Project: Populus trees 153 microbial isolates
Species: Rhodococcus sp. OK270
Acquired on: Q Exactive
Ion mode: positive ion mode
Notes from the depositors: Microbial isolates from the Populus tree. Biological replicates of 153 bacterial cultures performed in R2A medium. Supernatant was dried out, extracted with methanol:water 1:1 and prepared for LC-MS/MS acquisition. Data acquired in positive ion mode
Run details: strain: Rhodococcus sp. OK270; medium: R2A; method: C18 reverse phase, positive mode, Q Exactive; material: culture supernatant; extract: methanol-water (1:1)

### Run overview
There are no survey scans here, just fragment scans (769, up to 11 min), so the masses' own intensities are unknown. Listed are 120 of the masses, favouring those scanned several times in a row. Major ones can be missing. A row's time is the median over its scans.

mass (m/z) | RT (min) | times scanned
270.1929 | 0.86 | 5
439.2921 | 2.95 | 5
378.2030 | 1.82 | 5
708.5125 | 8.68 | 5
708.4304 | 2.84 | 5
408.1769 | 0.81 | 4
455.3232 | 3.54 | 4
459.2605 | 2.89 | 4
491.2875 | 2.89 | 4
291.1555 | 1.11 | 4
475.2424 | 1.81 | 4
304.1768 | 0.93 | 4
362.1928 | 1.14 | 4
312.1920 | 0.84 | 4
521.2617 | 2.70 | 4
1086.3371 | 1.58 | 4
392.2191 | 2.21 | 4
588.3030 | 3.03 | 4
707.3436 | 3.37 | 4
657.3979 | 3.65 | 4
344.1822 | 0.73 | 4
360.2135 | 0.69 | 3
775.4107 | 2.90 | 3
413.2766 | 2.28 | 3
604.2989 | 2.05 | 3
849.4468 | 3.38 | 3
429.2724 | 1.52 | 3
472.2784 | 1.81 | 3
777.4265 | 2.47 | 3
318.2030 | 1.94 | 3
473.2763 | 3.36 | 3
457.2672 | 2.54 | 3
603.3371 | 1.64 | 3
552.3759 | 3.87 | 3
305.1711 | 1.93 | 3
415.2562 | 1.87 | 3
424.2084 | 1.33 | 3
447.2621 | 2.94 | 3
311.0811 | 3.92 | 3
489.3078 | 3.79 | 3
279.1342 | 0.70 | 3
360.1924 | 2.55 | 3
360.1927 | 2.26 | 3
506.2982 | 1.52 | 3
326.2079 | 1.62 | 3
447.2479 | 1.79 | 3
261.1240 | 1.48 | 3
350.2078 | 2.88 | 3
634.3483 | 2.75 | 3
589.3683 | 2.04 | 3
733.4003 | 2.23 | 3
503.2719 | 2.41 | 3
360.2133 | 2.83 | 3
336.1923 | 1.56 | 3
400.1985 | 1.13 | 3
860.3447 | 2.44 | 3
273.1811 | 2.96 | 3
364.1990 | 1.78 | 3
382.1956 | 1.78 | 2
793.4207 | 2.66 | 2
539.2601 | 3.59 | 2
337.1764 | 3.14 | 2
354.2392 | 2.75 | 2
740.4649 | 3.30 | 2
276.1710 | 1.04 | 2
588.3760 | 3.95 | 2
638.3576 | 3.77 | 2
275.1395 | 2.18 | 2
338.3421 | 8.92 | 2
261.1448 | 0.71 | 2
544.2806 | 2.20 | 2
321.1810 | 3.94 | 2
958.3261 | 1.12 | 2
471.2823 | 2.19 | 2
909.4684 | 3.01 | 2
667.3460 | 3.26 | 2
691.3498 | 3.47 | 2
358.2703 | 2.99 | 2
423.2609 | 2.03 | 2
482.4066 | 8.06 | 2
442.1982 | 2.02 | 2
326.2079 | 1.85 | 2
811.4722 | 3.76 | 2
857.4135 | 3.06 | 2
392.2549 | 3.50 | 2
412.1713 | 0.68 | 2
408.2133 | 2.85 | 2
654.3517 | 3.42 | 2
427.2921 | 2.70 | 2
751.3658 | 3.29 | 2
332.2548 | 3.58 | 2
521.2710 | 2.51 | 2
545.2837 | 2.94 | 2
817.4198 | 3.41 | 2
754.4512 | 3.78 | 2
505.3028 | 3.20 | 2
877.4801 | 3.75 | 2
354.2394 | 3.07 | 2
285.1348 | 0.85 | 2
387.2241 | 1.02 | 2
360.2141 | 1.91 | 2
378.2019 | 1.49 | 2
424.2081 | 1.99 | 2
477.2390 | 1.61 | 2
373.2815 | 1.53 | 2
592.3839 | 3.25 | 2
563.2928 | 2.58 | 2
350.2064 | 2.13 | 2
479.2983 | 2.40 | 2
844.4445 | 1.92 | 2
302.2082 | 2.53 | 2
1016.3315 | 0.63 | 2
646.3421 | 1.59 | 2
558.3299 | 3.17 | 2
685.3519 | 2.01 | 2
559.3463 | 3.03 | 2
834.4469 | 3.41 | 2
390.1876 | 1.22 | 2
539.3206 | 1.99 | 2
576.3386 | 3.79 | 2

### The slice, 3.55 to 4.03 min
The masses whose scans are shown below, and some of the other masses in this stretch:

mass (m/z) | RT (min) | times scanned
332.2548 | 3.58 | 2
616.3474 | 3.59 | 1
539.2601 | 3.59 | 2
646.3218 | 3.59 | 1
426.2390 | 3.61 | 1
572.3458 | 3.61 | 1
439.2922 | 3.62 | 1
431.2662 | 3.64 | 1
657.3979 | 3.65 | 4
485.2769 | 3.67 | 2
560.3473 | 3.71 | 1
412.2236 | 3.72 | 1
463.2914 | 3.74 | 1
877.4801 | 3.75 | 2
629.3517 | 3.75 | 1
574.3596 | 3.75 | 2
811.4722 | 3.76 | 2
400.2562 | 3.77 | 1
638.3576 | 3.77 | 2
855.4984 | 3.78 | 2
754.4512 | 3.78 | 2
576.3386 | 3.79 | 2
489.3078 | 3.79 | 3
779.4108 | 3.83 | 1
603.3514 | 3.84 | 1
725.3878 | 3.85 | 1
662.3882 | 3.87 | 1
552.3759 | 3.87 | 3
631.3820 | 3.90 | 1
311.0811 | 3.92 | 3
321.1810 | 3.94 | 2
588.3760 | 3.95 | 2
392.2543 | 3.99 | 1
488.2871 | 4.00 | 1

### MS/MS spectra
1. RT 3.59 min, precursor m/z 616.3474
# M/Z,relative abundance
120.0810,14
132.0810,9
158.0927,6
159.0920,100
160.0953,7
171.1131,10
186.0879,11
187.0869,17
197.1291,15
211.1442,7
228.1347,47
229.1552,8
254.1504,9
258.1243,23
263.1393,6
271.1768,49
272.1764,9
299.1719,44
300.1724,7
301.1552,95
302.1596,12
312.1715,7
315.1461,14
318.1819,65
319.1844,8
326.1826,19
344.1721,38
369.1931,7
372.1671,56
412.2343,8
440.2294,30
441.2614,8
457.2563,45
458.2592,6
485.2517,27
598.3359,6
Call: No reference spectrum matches. Tentative formulas, best first: C33H47N5NaO5+, score 0.12. Low-mass fragments fit 171.1131 C8H15N2O2+, 159.0920 C10H11N2+, 158.0927 C6H12N3O2+, 132.0810 C9H10N+. Commonly read as 159.0920 (tryptophan immonium), though other structures fit.

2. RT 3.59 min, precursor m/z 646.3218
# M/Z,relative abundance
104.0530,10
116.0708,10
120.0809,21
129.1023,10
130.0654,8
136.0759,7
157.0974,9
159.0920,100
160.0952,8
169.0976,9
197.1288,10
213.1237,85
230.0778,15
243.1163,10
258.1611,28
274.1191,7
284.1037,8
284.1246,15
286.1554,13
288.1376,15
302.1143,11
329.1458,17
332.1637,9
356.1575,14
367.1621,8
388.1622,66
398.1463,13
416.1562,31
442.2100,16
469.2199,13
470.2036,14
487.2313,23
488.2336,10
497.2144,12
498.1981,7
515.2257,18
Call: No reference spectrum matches. Formula: undetermined. Low-mass fragments fit 169.0976 C8H13N2O2+, 159.0920 C10H11N2+, 157.0974 C7H13N2O2+, 136.0759 C8H10NO+, 130.0654 C9H8N+, 116.0708 C5H10NO2+. Commonly read as 159.0920 (tryptophan immonium), though other structures fit.

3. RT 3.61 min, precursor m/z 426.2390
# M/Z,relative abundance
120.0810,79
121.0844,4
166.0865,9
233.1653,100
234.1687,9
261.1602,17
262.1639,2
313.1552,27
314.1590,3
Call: C24H32N3O4+; most likely C24H31N3O4 as [M+H]+. No structure assigned.
Annotated peaks: 166.0865 C9H12NO2+; 233.1653 C14H21N2O+; 261.1602 C15H21N2O2+; 313.1552 C18H21N2O3+
Ranked candidates for C24H31N3O4 [M+H]+: Leu-Phe-Phe, CC(C)CC(N)C(=O)NC(Cc1ccccc1)C(=O)NC(Cc1ccccc1)C(=O)O, p=12%; Ile-Phe-Phe, CCC(C)C(N)C(=O)NC(Cc1ccccc1)C(=O)NC(Cc1ccccc1)C(=O)O, p=7%; not listed, p=81%

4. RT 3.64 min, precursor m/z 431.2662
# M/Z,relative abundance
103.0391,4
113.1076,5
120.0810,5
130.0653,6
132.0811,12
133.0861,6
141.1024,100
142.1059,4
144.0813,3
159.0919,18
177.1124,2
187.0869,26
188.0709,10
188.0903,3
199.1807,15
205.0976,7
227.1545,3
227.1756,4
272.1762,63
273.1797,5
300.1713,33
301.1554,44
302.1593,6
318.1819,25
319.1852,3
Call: [M+H]+ of C23H34N4O4; a weak lead is CCC(C)C(NC(=O)C(N)CC(C)C)C(=O)NC(Cc1c[nH]c2ccccc12)C(=O)O or something close to it.
Annotated peaks: 103.0391 C4H7O3+; 113.1076 C6H13N2+; 130.0653 C9H8N+; 132.0811 C9H10N+; 141.1024 C7H13N2O+; 159.0919 C10H11N2+; 187.0869 C11H11N2O+; 188.0709 C11H10NO2+; 199.1807 C11H23N2O+; 205.0976 C11H13N2O2+; 227.1756 C12H23N2O2+; 272.1762 C16H22N3O+; 300.1713 C17H22N3O2+; 301.1554 C17H21N2O3+; 318.1819 C17H24N3O3+

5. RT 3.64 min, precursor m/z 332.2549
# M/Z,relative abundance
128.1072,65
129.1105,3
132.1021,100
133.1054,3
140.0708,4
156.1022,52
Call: C16H34N3O4+; most likely C16H30N2O4 as [M+NH4]+. No structure assigned. Class: Carboxylic acids and derivatives.
Annotated peaks: 128.1072 C7H14NO+; 132.1021 C6H14NO2+; 156.1022 C8H14NO2+

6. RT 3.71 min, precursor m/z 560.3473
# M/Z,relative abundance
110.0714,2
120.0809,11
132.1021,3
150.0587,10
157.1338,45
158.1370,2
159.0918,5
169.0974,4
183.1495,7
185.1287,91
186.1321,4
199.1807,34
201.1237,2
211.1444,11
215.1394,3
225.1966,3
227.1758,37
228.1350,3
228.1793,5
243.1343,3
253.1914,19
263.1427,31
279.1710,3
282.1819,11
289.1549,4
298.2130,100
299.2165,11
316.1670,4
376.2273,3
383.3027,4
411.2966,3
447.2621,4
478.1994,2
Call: Best ion formula, uncertain: C26H50N5O6S+.
Annotated peaks: 150.0587 C5H12NO2S+; 157.1338 C8H17N2O+; 159.0918 C10H11N2+; 169.0974 C8H13N2O2+; 183.1495 C10H19N2O+; 185.1287 C9H17N2O2+; 199.1807 C11H23N2O+; 211.1444 C11H19N2O2+; 227.1758 C12H23N2O2+; 253.1914 C14H25N2O2+; 282.1819 C14H24N3O3+; 298.2130 C15H28N3O3+; 383.3027 C20H39N4O3+

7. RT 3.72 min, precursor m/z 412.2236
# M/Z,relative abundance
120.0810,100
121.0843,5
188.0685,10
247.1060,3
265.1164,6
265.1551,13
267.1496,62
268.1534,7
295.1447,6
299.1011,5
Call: Likely Phe-Phe-Val, CC(C)C(NC(=O)C(Cc1ccccc1)NC(=O)C(N)Cc1ccccc1)C(=O)O or a close isomer (C23H29N3O4, [M+H]+).
Annotated peaks: 265.1551 C14H21N2O3+; 267.1496 C17H19N2O+; 295.1447 C18H19N2O2+

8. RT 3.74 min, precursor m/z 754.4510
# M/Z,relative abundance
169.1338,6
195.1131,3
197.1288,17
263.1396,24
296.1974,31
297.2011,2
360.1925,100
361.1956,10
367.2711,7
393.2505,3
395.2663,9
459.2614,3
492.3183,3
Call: C39H60N7O8+; most likely C39H59N7O8 as [M+H]+. No structure assigned.
Annotated peaks: 169.1338 C9H17N2O+; 197.1288 C10H17N2O2+; 263.1396 C14H19N2O3+; 296.1974 C15H26N3O3+; 367.2711 C19H35N4O3+; 395.2663 C20H35N4O4+
Ranked candidates for C39H59N7O8 [M+H]+: CC(C)C(N)C(=O)N1CCCC1C(=O)NC(C(=O)NC(C(=O)N1CCCC1C(=O)N1CCCC1C(=O)NC(Cc1ccccc1)C(=O)O)C(C)C)C(C)C (in silico), p=12%; not listed, p=88%

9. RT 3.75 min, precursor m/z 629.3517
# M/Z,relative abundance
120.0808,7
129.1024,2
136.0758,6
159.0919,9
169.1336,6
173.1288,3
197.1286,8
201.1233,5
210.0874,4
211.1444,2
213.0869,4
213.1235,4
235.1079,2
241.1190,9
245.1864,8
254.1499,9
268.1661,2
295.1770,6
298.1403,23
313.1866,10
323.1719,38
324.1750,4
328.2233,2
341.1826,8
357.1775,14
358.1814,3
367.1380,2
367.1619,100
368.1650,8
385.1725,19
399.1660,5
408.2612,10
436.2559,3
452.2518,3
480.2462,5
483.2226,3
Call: Best ion formula, uncertain: C28H49N6O10+.
Annotated peaks: 136.0758 C8H10NO+; 159.0919 C10H11N2+; 169.1336 C9H17N2O+; 197.1286 C10H17N2O2+; 201.1233 C9H17N2O3+; 213.0869 C9H13N2O4+; 213.1235 C10H17N2O3+; 245.1864 C12H25N2O3+; 254.1499 C12H20N3O3+; 295.1770 C14H23N4O3+; 298.1403 C13H20N3O5+; 323.1719 C15H23N4O4+; 341.1826 C15H25N4O5+; 357.1775 C15H25N4O6+; 367.1619 C16H23N4O6+; 385.1725 C16H25N4O7+; 399.1660 C19H27O9+; 480.2462 C22H34N5O7+

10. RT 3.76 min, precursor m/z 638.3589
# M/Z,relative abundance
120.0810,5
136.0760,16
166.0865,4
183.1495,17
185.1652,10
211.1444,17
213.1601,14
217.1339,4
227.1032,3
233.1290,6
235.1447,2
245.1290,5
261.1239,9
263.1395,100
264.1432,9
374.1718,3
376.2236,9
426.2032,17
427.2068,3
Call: C34H48N5O7+; most likely C34H47N5O7 as [M+H]+. No structure assigned.
Annotated peaks: 136.0760 C8H10NO+; 183.1495 C10H19N2O+; 185.1652 C10H21N2O+; 211.1444 C11H19N2O2+; 213.1601 C11H21N2O2+; 217.1339 C13H17N2O+; 233.1290 C13H17N2O2+; 245.1290 C14H17N2O2+; 261.1239 C14H17N2O3+; 263.1395 C14H19N2O3+; 376.2236 C20H30N3O4+; 426.2032 C23H28N3O5+

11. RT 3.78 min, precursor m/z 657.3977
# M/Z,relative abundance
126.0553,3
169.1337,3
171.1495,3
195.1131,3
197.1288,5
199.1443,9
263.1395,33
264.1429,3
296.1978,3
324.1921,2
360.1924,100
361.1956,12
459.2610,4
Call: Likely CC(C)C(N)C(=O)NC(C(=O)NC(C(=O)N1CCCC1C(=O)N1CCCC1C(=O)NC(Cc1ccccc1)C(=O)O)C(C)C)C(C)C or a close isomer (C34H52N6O7, [M+H]+). Class: Polypeptides.
Annotated peaks: 197.1288 C10H17N2O2+; 199.1443 C10H19N2O2+; 263.1395 C14H19N2O3+; 360.1924 C19H26N3O4+

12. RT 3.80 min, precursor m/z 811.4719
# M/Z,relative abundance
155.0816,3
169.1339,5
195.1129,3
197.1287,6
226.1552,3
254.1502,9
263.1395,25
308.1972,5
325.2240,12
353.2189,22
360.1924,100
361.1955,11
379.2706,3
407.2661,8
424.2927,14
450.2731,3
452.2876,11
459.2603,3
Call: Best ion formula, uncertain: C41H63N8O9+.
Annotated peaks: 169.1339 C9H17N2O+; 197.1287 C10H17N2O2+; 254.1502 C12H20N3O3+; 263.1395 C14H19N2O3+; 308.1972 C16H26N3O3+; 325.2240 C16H29N4O3+; 424.2927 C21H38N5O4+

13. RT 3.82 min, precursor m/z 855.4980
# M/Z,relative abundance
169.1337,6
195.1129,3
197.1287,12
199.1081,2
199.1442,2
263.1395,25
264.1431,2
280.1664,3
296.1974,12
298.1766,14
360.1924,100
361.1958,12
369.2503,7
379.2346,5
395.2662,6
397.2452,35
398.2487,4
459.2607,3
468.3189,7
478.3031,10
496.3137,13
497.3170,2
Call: [M+H]+ of C43H66N8O10; a weak lead is CC(C)C(NC(=O)C(NC(=O)C1CCCN1C(=O)C(N)C(C)O)C(C)C)C(=O)NC(C(=O)N1CCCC1C(=O)N1CCCC1C(=O)NC(Cc1ccccc1)C(=O)O)C(C)C or something close to it. Class: Polypeptides.
Annotated peaks: 169.1337 C9H17N2O+; 197.1287 C10H17N2O2+; 263.1395 C14H19N2O3+; 296.1974 C15H26N3O3+

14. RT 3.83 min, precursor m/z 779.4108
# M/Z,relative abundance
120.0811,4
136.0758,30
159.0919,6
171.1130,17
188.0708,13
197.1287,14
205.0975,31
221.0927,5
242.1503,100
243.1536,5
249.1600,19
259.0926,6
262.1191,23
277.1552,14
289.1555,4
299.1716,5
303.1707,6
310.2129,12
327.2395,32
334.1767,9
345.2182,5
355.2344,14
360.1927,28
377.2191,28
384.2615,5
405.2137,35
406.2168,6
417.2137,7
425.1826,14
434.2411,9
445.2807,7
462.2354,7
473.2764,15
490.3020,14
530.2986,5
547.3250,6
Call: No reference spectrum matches. Formula: undetermined. Low-mass fragments fit 171.1130 C8H15N2O2+, 159.0919 C10H11N2+, 136.0758 C8H10NO+. Commonly read as 136.0758 (tyrosine immonium), though other structures fit.

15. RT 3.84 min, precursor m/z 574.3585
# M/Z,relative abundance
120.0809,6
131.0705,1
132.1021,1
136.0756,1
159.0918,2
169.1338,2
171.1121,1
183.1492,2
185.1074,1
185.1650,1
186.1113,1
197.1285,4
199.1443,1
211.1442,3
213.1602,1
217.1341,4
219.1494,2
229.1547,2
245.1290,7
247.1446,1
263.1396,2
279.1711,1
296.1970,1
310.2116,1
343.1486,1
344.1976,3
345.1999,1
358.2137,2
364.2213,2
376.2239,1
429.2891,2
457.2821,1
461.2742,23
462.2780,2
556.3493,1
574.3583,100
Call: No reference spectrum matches. Formula: undetermined. Low-mass fragments fit 169.1338 C9H17N2O+, 159.0918 C10H11N2+, 136.0756 C8H10NO+, 132.1021 C6H14NO2+.

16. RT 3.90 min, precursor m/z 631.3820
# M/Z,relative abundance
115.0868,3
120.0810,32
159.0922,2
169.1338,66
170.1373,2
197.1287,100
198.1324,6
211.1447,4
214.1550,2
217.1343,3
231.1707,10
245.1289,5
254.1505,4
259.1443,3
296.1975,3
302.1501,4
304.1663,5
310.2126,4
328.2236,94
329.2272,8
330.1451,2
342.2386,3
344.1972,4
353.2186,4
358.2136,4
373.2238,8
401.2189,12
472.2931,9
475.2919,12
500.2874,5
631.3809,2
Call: Best ion formula, uncertain: C32H51N6O7+. This scan alone may not settle the call.
Annotated peaks: 169.1338 C9H17N2O+; 197.1287 C10H17N2O2+; 211.1447 C11H19N2O2+; 231.1707 C11H23N2O3+; 245.1289 C14H17N2O2+; 304.1663 C16H22N3O3+; 328.2236 C16H30N3O4+; 344.1972 C19H26N3O3+; 353.2186 C17H29N4O4+; 358.2136 C20H28N3O3+; 401.2189 C21H29N4O4+; 472.2931 C25H38N5O4+; 475.2919 C25H39N4O5+; 500.2874 C26H38N5O5+; 631.3809 C32H51N6O7+ precursor

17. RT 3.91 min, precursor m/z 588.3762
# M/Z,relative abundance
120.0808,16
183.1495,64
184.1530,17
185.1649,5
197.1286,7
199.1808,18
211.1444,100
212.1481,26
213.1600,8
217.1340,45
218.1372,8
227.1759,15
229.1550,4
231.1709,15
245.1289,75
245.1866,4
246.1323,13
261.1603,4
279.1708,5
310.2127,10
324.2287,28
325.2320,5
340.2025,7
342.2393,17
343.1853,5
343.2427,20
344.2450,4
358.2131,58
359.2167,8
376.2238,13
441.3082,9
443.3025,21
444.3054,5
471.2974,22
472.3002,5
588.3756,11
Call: C31H50N5O6+; most likely C31H49N5O6 as [M+H]+. No structure assigned.
Annotated peaks: 183.1495 C10H19N2O+; 185.1649 C10H21N2O+; 197.1286 C10H17N2O2+; 199.1808 C11H23N2O+; 211.1444 C11H19N2O2+; 213.1600 C11H21N2O2+; 217.1340 C13H17N2O+; 227.1759 C12H23N2O2+; 229.1550 C11H21N2O3+; 231.1709 C11H23N2O3+; 245.1289 C14H17N2O2+; 245.1866 C12H25N2O3+; 261.1603 C15H21N2O2+; 279.1708 C15H23N2O3+; 310.2127 C16H28N3O3+; 324.2287 C17H30N3O3+; 340.2025 C20H26N3O2+; 342.2393 C17H32N3O4+; 358.2131 C20H28N3O3+; 376.2238 C20H30N3O4+; 441.3082 C22H41N4O5+; 443.3025 C25H39N4O3+; 471.2974 C26H39N4O4+; 588.3756 C31H50N5O6+ precursor
Ranked candidates for C31H49N5O6 [M+H]+: CCC(C)C(NC(=O)C(NC(=O)C1CCCN1C(=O)C(N)Cc1ccccc1)C(C)CC)C(=O)NC(C(=O)O)C(C)C, p=15%; CCC(C)C(NC(=O)C1CCCN1C(=O)C(N)Cc1ccccc1)C(=O)NC(CC(C)C)C(=O)NC(C(=O)O)C(C)C, p=4%; not listed, p=81%

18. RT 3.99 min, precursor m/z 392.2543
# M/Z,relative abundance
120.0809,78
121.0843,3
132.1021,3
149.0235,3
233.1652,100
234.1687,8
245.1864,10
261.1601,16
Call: [M+H]+ of C21H33N3O4; a weak lead is Phe-Leu-Leu, CC(C)CC(NC(=O)C(CC(C)C)NC(=O)C(N)Cc1ccccc1)C(=O)O or something close to it.
Annotated peaks: 233.1652 C14H21N2O+; 245.1864 C12H25N2O3+; 261.1601 C15H21N2O2+
Ranked candidates for C21H33N3O4 [M+H]+: Phe-Leu-Leu, CC(C)CC(NC(=O)C(CC(C)C)NC(=O)C(N)Cc1ccccc1)C(=O)O, p=34%; Phe-Leu-Ile, CCC(C)C(NC(=O)C(CC(C)C)NC(=O)C(N)Cc1ccccc1)C(=O)O, p=14%; Phe-Ile-Leu, CCC(C)C(NC(=O)C(N)Cc1ccccc1)C(=O)NC(CC(C)C)C(=O)O, p=8%; Phe-Ile-Ile, CCC(C)C(NC(=O)C(NC(=O)C(N)Cc1ccccc1)C(C)CC)C(=O)O, p=5%; not listed, p=39%

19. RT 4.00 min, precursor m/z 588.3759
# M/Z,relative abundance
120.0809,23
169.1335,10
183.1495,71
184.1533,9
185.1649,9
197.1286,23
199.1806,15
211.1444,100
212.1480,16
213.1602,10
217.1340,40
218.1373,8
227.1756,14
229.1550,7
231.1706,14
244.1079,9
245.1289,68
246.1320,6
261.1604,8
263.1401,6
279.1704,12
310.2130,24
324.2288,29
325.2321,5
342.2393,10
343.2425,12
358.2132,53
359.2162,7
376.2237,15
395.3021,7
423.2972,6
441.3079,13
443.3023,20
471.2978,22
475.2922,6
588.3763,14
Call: C31H50N5O6+; most likely C31H49N5O6 as [M+H]+. No structure assigned.
Annotated peaks: 169.1335 C9H17N2O+; 183.1495 C10H19N2O+; 185.1649 C10H21N2O+; 197.1286 C10H17N2O2+; 199.1806 C11H23N2O+; 211.1444 C11H19N2O2+; 213.1602 C11H21N2O2+; 217.1340 C13H17N2O+; 227.1756 C12H23N2O2+; 229.1550 C11H21N2O3+; 231.1706 C11H23N2O3+; 244.1079 C13H14N3O2+; 245.1289 C14H17N2O2+; 261.1604 C15H21N2O2+; 263.1401 C14H19N2O3+; 279.1704 C15H23N2O3+; 310.2130 C16H28N3O3+; 324.2288 C17H30N3O3+; 342.2393 C17H32N3O4+; 358.2132 C20H28N3O3+; 376.2237 C20H30N3O4+; 395.3021 C21H39N4O3+; 423.2972 C22H39N4O4+; 441.3079 C22H41N4O5+; 443.3023 C25H39N4O3+; 471.2978 C26H39N4O4+; 475.2922 C25H39N4O5+; 588.3763 C31H50N5O6+ precursor
Ranked candidates for C31H49N5O6 [M+H]+: CCC(C)C(NC(=O)C(NC(=O)C1CCCN1C(=O)C(N)Cc1ccccc1)C(C)CC)C(=O)NC(C(=O)O)C(C)C, p=15%; CCC(C)C(NC(=O)C1CCCN1C(=O)C(N)Cc1ccccc1)C(=O)NC(CC(C)C)C(=O)NC(C(=O)O)C(C)C, p=4%; not listed, p=81%

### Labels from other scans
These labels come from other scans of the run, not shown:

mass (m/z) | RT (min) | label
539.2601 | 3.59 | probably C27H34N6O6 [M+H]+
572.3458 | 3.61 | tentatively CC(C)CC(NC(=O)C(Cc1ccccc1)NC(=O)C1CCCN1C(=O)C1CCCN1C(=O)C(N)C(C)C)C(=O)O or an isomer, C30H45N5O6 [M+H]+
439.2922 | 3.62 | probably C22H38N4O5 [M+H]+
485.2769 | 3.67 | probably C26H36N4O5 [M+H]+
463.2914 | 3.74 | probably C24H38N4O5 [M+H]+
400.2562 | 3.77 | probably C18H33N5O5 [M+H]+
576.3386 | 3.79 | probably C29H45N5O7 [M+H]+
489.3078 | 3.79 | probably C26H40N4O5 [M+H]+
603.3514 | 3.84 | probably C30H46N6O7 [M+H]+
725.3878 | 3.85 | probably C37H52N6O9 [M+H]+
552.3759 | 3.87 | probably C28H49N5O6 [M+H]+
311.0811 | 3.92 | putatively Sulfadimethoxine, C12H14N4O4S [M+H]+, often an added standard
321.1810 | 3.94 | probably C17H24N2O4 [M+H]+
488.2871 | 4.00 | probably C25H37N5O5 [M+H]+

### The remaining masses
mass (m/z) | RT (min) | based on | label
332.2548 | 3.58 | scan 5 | probably C16H30N2O4 [M+NH4]+
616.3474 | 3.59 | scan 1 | no label
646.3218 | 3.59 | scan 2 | no label
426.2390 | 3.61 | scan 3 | probably C24H31N3O4 [M+H]+
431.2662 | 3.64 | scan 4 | tentatively CCC(C)C(NC(=O)C(N)CC(C)C)C(=O)NC(Cc1c[nH]c2ccccc12)C(=O)O or an isomer, C23H34N4O4 [M+H]+
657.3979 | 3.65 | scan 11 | likely CC(C)C(N)C(=O)NC(C(=O)NC(C(=O)N1CCCC1C(=O)N1CCCC1C(=O)NC(Cc1ccccc1)C(=O)O)C(C)C)C(C)C or an isomer, C34H52N6O7 [M+H]+
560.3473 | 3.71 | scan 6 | tentatively C26H50N5O6S+
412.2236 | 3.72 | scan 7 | likely Phe-Phe-Val or an isomer, C23H29N3O4 [M+H]+
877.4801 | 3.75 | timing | probably [M+Na]+ of the molecule that gives 855.4984 (C43H66N8O10)
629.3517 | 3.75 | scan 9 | tentatively C28H49N6O10+
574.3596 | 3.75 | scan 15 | no label
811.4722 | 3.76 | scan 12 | tentatively C41H63N8O9+
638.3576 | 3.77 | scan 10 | probably C34H47N5O7 [M+H]+
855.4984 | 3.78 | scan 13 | tentatively CC(C)C(NC(=O)C(NC(=O)C1CCCN1C(=O)C(N)C(C)O)C(C)C)C(=O)NC(C(=O)N1CCCC1C(=O)N1CCCC1C(=O)NC(Cc1ccccc1)C(=O)O)C(C)C or an isomer, C43H66N8O10 [M+H]+
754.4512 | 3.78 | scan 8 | probably C39H59N7O8 [M+H]+
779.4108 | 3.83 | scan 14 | no label
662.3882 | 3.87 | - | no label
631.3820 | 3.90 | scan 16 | tentatively C32H51N6O7+
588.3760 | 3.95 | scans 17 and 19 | probably C31H49N5O6 [M+H]+
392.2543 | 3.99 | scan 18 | tentatively Phe-Leu-Leu or an isomer, C21H33N3O4 [M+H]+

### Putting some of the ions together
- At 3.78 min, 2 masses probably come from one molecule, tentatively CC(C)C(NC(=O)C(NC(=O)C1CCCN1C(=O)C(N)C(C)O)C(C)C)C(=O)NC(C(=O)N1CCCC1C(=O)N1CCCC1C(=O)NC(Cc1ccccc1)C(=O)O)C(C)C or an isomer (C43H66N8O10): 855.4984 [M+H]+ and 877.4801 [M+Na]+.